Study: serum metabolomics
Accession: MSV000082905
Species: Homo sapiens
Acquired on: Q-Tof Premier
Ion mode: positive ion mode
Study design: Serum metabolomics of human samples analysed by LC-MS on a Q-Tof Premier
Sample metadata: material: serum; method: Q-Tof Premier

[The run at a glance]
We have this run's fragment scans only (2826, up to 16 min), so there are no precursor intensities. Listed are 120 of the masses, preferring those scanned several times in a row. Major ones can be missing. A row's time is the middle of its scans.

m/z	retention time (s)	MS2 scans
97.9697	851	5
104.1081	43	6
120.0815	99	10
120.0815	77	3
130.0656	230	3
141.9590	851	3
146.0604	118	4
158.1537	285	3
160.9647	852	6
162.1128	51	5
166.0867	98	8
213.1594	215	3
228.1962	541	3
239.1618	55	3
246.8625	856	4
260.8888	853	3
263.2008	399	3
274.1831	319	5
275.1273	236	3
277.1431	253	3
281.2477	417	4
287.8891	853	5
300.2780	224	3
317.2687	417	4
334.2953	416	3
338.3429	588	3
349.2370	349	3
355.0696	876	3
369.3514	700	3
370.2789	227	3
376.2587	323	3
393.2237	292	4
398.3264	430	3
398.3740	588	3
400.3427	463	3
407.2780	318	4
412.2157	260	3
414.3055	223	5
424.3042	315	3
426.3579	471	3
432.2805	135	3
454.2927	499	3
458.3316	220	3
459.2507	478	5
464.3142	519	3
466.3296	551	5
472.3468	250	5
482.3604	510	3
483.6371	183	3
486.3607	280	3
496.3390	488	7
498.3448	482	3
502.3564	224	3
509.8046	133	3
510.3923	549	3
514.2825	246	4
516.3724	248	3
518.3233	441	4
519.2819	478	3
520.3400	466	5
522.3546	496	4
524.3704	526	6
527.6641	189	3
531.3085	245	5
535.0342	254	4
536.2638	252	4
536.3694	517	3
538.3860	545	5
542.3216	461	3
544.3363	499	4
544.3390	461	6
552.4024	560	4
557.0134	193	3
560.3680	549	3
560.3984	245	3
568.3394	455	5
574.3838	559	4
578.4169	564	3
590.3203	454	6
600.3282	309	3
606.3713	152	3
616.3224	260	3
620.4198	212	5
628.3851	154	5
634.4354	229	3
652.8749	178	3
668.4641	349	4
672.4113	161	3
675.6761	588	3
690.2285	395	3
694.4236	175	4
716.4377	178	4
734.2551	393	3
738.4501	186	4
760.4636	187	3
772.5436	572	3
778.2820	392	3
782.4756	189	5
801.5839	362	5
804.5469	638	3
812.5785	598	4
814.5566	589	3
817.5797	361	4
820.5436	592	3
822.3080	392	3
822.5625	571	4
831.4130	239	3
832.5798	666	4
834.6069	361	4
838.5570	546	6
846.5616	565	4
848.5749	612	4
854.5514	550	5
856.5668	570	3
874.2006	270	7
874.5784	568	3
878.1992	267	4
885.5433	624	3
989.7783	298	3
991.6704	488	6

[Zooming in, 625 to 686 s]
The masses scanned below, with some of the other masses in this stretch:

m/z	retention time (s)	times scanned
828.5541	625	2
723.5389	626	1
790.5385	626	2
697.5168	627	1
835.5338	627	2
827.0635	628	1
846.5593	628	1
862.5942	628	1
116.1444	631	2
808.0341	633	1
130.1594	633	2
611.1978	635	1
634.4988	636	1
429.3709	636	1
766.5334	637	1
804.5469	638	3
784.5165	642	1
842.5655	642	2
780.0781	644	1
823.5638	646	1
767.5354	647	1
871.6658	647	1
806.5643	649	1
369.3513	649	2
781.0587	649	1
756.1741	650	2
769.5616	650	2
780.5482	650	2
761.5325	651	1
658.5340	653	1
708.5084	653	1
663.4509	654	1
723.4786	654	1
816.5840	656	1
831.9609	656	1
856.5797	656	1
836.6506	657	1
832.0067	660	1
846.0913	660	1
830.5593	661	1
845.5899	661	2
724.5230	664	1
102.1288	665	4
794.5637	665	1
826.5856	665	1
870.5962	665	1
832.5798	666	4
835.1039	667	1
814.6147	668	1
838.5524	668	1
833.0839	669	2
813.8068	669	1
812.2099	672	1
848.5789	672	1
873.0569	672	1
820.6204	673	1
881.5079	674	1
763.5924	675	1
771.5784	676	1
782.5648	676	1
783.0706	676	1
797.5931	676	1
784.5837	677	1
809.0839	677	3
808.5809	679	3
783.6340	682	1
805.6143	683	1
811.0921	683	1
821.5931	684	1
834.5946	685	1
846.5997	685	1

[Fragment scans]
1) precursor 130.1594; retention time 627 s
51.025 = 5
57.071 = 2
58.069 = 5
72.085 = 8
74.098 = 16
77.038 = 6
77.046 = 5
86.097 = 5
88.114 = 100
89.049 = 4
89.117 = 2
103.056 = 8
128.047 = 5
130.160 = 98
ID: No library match. Formula candidates: C8H20N+ 0.23. Neutral losses: C3H6 to 88.114, C4H8 to 74.098. By mass alone: 88.114 C5H14N+.

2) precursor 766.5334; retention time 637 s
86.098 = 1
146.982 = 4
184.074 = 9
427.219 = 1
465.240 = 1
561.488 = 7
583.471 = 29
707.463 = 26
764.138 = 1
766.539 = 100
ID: Likely formula C41H78NO8P ([M+Na]+, ion C41H78NNaO8P+). Likely class: Glycerophospholipids.
Peaks:
  766.539 precursor
  707.463 C38H69NaO8P+ (loss of C3H9N)
  146.982 C2H5NaO4P+

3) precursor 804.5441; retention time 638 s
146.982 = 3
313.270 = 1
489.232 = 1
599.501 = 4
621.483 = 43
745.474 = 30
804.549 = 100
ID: Likely formula C44H80NO8P ([M+Na]+, ion C44H80NNaO8P+). Likely class: Glycerophospholipids.
Peaks:
  804.549 precursor
  146.982 C2H5NaO4P+

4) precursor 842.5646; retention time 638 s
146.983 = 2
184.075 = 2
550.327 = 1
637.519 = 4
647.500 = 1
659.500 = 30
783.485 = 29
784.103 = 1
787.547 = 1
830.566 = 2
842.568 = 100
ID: Likely formula C47H82NO8P ([M+Na]+, ion C47H82NNaO8P+). Likely class: Glycerophospholipids. This scan alone may not settle the call.
Peaks:
  842.568 precursor
  146.983 C2H5NaO4P+

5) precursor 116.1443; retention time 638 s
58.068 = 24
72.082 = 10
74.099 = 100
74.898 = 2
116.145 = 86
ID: Best ion formula, uncertain: C7H18N+. Some main peaks are unassigned, so the spectrum may be mixed.

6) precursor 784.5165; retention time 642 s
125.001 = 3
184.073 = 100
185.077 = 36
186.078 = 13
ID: A weak lead: PC 34:5;O2, C42H74NO10P, [M+H]+.
Peaks:
  184.073 C5H15NO4P+

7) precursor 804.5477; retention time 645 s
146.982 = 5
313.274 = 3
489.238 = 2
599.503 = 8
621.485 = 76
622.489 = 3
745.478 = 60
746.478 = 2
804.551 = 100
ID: The ion is C44H80NNaO8P+.
Peaks:
  804.551 precursor
  745.478 C41H71NaO8P+ (loss of C3H9N)
  146.982 C2H5NaO4P+

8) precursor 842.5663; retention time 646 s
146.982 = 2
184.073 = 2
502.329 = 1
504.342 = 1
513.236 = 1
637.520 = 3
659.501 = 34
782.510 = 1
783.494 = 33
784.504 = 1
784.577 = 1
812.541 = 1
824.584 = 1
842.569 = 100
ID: Likely formula C47H82NO8P ([M+Na]+, ion C47H82NNaO8P+). Likely class: Glycerophospholipids.
Peaks:
  842.569 precursor
  783.494 C44H73NaO8P+ (loss of C3H9N)
  146.982 C2H5NaO4P+

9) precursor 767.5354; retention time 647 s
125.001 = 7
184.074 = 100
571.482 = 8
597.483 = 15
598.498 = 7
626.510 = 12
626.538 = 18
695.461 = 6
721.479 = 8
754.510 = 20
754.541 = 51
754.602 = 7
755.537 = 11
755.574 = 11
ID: Best ion formula, uncertain: C42H76N2O8P+.
Peaks:
  721.479 C41H70O8P+ (loss of CH6N2)
  598.498 C35H69NO4P+
  184.074 C5H15NO4P+
  125.001 C2H6O4P+

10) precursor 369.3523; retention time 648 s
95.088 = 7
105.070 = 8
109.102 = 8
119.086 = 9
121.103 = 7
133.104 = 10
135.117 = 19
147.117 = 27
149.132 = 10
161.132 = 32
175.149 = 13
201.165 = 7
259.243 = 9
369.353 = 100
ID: The ion is C27H45+. Likely class: Steroids and steroid derivatives.
Peaks:
  369.353 precursor
  259.243 C19H31+
  201.165 C15H21+
  175.149 C13H19+
  161.132 C12H17+
  149.132 C11H17+
  147.117 C11H15+
  135.117 C10H15+
  121.103 C9H13+
  119.086 C9H11+
  109.102 C8H13+
  105.070 C8H9+

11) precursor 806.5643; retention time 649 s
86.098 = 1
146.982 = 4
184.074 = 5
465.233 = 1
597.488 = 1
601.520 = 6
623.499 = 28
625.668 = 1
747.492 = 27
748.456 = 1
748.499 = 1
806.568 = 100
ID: The ion is C44H82NNaO8P+. Likely class: Glycerophospholipids.
Peaks:
  806.568 precursor
  747.492 C41H73NaO8P+ (loss of C3H9N)
  146.982 C2H5NaO4P+

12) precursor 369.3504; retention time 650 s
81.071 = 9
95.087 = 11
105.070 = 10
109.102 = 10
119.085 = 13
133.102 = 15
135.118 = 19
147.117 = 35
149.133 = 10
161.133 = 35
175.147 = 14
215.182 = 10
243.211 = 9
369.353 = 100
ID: The ion is C27H45+. Likely class: Steroids and steroid derivatives.
Peaks:
  369.353 precursor
  243.211 C18H27+
  215.182 C16H23+
  161.133 C12H17+
  149.133 C11H17+
  147.117 C11H15+
  135.118 C10H15+
  133.102 C10H13+
  119.085 C9H11+
  109.102 C8H13+
  105.070 C8H9+
  95.087 C7H11+
  81.071 C6H9+

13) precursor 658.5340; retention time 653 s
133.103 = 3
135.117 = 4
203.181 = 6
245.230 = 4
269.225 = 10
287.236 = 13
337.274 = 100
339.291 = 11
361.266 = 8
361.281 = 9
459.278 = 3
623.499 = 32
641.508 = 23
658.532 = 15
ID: Best ion formula, uncertain: C41H72NO5+.
Peaks:
  339.291 C21H39O3+
  337.274 C21H37O3+
  203.181 C15H23+
  135.117 C10H15+

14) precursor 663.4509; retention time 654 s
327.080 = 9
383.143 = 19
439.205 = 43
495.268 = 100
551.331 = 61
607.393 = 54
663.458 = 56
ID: Level 2: Tris(2,4-di-tert-butylphenyl)phosphate | C42H63O4P | [M+H]+ | c1c(C(C)(C)C)ccc(OP(=O)(Oc2ccc(C(C)(C)C)cc2C(C)(C)C)Oc2ccc(C(C)(C)C)cc2C(C)(C)C)c1C(C)(C)C. Class: Organic phosphoric acids and derivatives.
Peaks:
  663.458 precursor
  607.393 C38H56O4P+ (loss of C4H8)
  551.331 C34H48O4P+
  495.268 C30H40O4P+
  439.205 C26H32O4P+
  383.143 C22H24O4P+

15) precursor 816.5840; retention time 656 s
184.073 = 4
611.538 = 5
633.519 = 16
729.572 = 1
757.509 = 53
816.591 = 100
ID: The ion is C46H84NNaO7P+.

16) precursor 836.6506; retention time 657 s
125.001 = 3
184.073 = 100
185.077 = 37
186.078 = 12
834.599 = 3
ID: Level 4: C49H91NO7P+.
Peaks:
  184.073 C5H15NO4P+

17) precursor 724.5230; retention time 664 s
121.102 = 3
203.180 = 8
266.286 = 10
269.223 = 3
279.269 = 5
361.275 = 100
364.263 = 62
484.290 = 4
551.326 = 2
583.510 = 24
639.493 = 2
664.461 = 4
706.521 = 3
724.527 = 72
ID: A weak lead: PE O-36:5, C41H74NO7P, [M+H]+.
Peaks:
  724.527 precursor
  583.510 C39H67O3+
  361.275 C23H37O3+
  279.269 C19H35O+
  266.286 C18H36N+
  203.180 C15H23+

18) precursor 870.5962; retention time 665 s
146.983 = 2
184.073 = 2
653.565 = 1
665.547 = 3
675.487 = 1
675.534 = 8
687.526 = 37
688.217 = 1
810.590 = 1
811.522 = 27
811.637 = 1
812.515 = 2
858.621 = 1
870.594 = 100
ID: Likely formula C49H86NO8P ([M+Na]+, ion C49H86NNaO8P+). Likely class: Glycerophospholipids.
Peaks:
  870.594 precursor
  811.522 C46H77NaO8P+ (loss of C3H9N)
  146.983 C2H5NaO4P+

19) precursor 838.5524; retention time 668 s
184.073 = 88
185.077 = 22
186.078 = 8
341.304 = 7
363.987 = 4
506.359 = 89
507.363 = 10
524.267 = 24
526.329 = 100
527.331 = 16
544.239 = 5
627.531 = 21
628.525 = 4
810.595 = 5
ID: Best ion formula, uncertain: C46H81NO10P+.
Peaks:
  524.267 C23H43NO10P+
  506.359 C26H53NO6P+
  341.304 C21H41O3+
  184.073 C5H15NO4P+

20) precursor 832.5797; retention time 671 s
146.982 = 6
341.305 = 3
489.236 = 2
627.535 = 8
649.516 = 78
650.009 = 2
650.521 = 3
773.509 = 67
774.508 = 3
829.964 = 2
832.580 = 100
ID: Best ion formula, uncertain: C46H84NNaO8P+. Likely class: Glycerophospholipids.
Peaks:
  832.580 precursor
  773.509 C43H75NaO8P+ (loss of C3H9N)
  341.305 C21H41O3+
  146.982 C2H5NaO4P+

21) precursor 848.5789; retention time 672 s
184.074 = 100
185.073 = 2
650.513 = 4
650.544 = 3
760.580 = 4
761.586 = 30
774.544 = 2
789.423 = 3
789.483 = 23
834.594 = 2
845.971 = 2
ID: Likely formula C48H82NO9P ([M+H]+, ion C48H83NO9P+).
Peaks:
  761.586 C46H82O6P+ (loss of C2HNO3)
  184.074 C5H15NO4P+

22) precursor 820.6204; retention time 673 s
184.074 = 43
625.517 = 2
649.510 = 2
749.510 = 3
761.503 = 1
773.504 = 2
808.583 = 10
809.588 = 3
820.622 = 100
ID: Level 3: PC O-40:6 | C48H86NO7P | [M+H]+.
Peaks:
  820.622 precursor
  184.074 C5H15NO4P+

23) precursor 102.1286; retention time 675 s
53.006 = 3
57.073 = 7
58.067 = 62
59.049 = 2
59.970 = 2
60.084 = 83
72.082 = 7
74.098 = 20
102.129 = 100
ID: The ion is C6H16N+. Some main peaks are unassigned, so the spectrum may be mixed.

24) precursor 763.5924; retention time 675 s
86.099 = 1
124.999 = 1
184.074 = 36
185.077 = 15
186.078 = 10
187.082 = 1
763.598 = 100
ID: Best ion formula, uncertain: C41H84N2O8P+.
Peaks:
  763.598 precursor
  184.074 C5H15NO4P+

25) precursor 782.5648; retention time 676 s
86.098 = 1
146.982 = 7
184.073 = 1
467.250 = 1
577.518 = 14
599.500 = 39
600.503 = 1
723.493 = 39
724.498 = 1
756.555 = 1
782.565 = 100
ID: The ion is C42H82NNaO8P+. Likely class: Glycerophospholipids.
Peaks:
  782.565 precursor
  723.493 C39H73NaO8P+ (loss of C3H9N)
  146.982 C2H5NaO4P+

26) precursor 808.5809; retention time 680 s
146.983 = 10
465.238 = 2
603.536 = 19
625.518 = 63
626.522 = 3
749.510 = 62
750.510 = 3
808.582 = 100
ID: The ion is C44H84NNaO8P+. Likely class: Glycerophospholipids.
Peaks:
  808.582 precursor
  750.510 C40H74NNaO8P+ (loss of C4H10)
  749.510 C41H75NaO8P+ (loss of C3H9N)
  146.983 C2H5NaO4P+

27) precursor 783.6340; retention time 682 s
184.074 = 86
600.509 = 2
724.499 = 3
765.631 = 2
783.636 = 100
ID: Level 3: SM 40:3;O2 | C45H87N2O6P | [M+H]+.
Peaks:
  783.636 precursor
  184.074 C5H15NO4P+

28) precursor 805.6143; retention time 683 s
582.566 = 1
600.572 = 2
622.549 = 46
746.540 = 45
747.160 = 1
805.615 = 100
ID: Elutes with scan 27, and the two masses fit one molecule, C45H87N2O6P, as [M+H]+ there and [M+Na]+ here. Probably SM 40:3;O2, C45H87N2O6P, as [M+Na]+.

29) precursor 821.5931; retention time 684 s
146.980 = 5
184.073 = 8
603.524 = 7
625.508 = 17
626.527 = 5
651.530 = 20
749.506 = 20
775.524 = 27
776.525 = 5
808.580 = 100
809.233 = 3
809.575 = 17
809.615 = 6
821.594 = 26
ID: Appears at about the same time as scan 27, and together they fit one molecule, C45H87N2O6P, as [M+H]+ there and [M+K]+ here. That would make the ion C45H87KN2O6P+.

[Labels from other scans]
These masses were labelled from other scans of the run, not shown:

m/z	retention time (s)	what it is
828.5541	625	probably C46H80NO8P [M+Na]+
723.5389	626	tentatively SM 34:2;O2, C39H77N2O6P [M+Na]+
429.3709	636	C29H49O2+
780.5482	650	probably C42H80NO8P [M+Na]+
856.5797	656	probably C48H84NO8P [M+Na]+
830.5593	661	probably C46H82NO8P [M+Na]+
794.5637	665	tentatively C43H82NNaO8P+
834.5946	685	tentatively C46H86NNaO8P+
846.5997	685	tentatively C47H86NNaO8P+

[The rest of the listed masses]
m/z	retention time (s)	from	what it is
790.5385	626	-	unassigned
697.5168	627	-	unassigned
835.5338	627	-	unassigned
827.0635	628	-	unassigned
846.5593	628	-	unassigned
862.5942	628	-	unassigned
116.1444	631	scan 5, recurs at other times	tentatively C7H18N+ (the spectrum may be mixed) (perhaps background, or a peak's tail)
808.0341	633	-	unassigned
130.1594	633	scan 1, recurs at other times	unassigned (perhaps background, or a peak's tail)
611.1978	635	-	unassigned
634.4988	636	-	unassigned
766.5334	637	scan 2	probably C41H78NO8P [M+Na]+
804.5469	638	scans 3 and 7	probably C44H80NO8P [M+Na]+
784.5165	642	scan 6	tentatively PC 34:5;O2, C42H74NO10P [M+H]+
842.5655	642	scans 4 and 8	probably C47H82NO8P [M+Na]+
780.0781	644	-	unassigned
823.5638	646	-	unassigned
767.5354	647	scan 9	tentatively C42H76N2O8P+
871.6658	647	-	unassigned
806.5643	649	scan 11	C44H82NNaO8P+
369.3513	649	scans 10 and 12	C27H45+
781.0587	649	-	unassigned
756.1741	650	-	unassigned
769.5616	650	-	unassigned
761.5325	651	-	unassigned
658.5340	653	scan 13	tentatively C41H72NO5+
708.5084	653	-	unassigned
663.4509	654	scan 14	putatively Tris(2,4-di-tert-butylphenyl)phosphate, C42H63O4P [M+H]+, usually a lab contaminant
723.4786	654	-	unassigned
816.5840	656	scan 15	probably C46H84NNaO7P+
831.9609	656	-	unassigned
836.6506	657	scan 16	C49H91NO7P+
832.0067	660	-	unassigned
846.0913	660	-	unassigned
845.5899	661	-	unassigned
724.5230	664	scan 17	tentatively PE O-36:5, C41H74NO7P [M+H]+
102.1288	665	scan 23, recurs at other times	probably C6H16N+ (the spectrum may be mixed) (perhaps background, or a peak's tail)
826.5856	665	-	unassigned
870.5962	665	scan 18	probably C49H86NO8P [M+Na]+
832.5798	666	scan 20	tentatively C46H84NNaO8P+
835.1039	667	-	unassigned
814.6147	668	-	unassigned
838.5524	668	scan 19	tentatively C46H81NO10P+
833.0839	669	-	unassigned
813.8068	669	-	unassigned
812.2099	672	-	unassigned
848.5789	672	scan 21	probably C48H82NO9P [M+H]+
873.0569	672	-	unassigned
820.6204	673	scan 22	PC O-40:6, C48H86NO7P [M+H]+
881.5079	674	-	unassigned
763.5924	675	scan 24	tentatively C41H84N2O8P+
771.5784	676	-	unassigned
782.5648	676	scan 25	C42H82NNaO8P+
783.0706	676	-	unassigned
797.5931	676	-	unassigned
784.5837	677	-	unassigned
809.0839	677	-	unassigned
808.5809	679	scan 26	C44H84NNaO8P+
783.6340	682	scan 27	SM 40:3;O2, C45H87N2O6P [M+H]+
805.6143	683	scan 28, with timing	probably [M+Na]+ of the molecule that gives 783.6340 (SM 40:3;O2)
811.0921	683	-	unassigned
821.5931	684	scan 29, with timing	probably [M+K]+ of the molecule that gives 783.6340 (SM 40:3;O2)

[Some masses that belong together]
- At 682 s, 3 masses probably come from one molecule, SM 40:3;O2 (C45H87N2O6P): 783.6340 [M+H]+, 805.6143 [M+Na]+ and 821.5931 [M+K]+.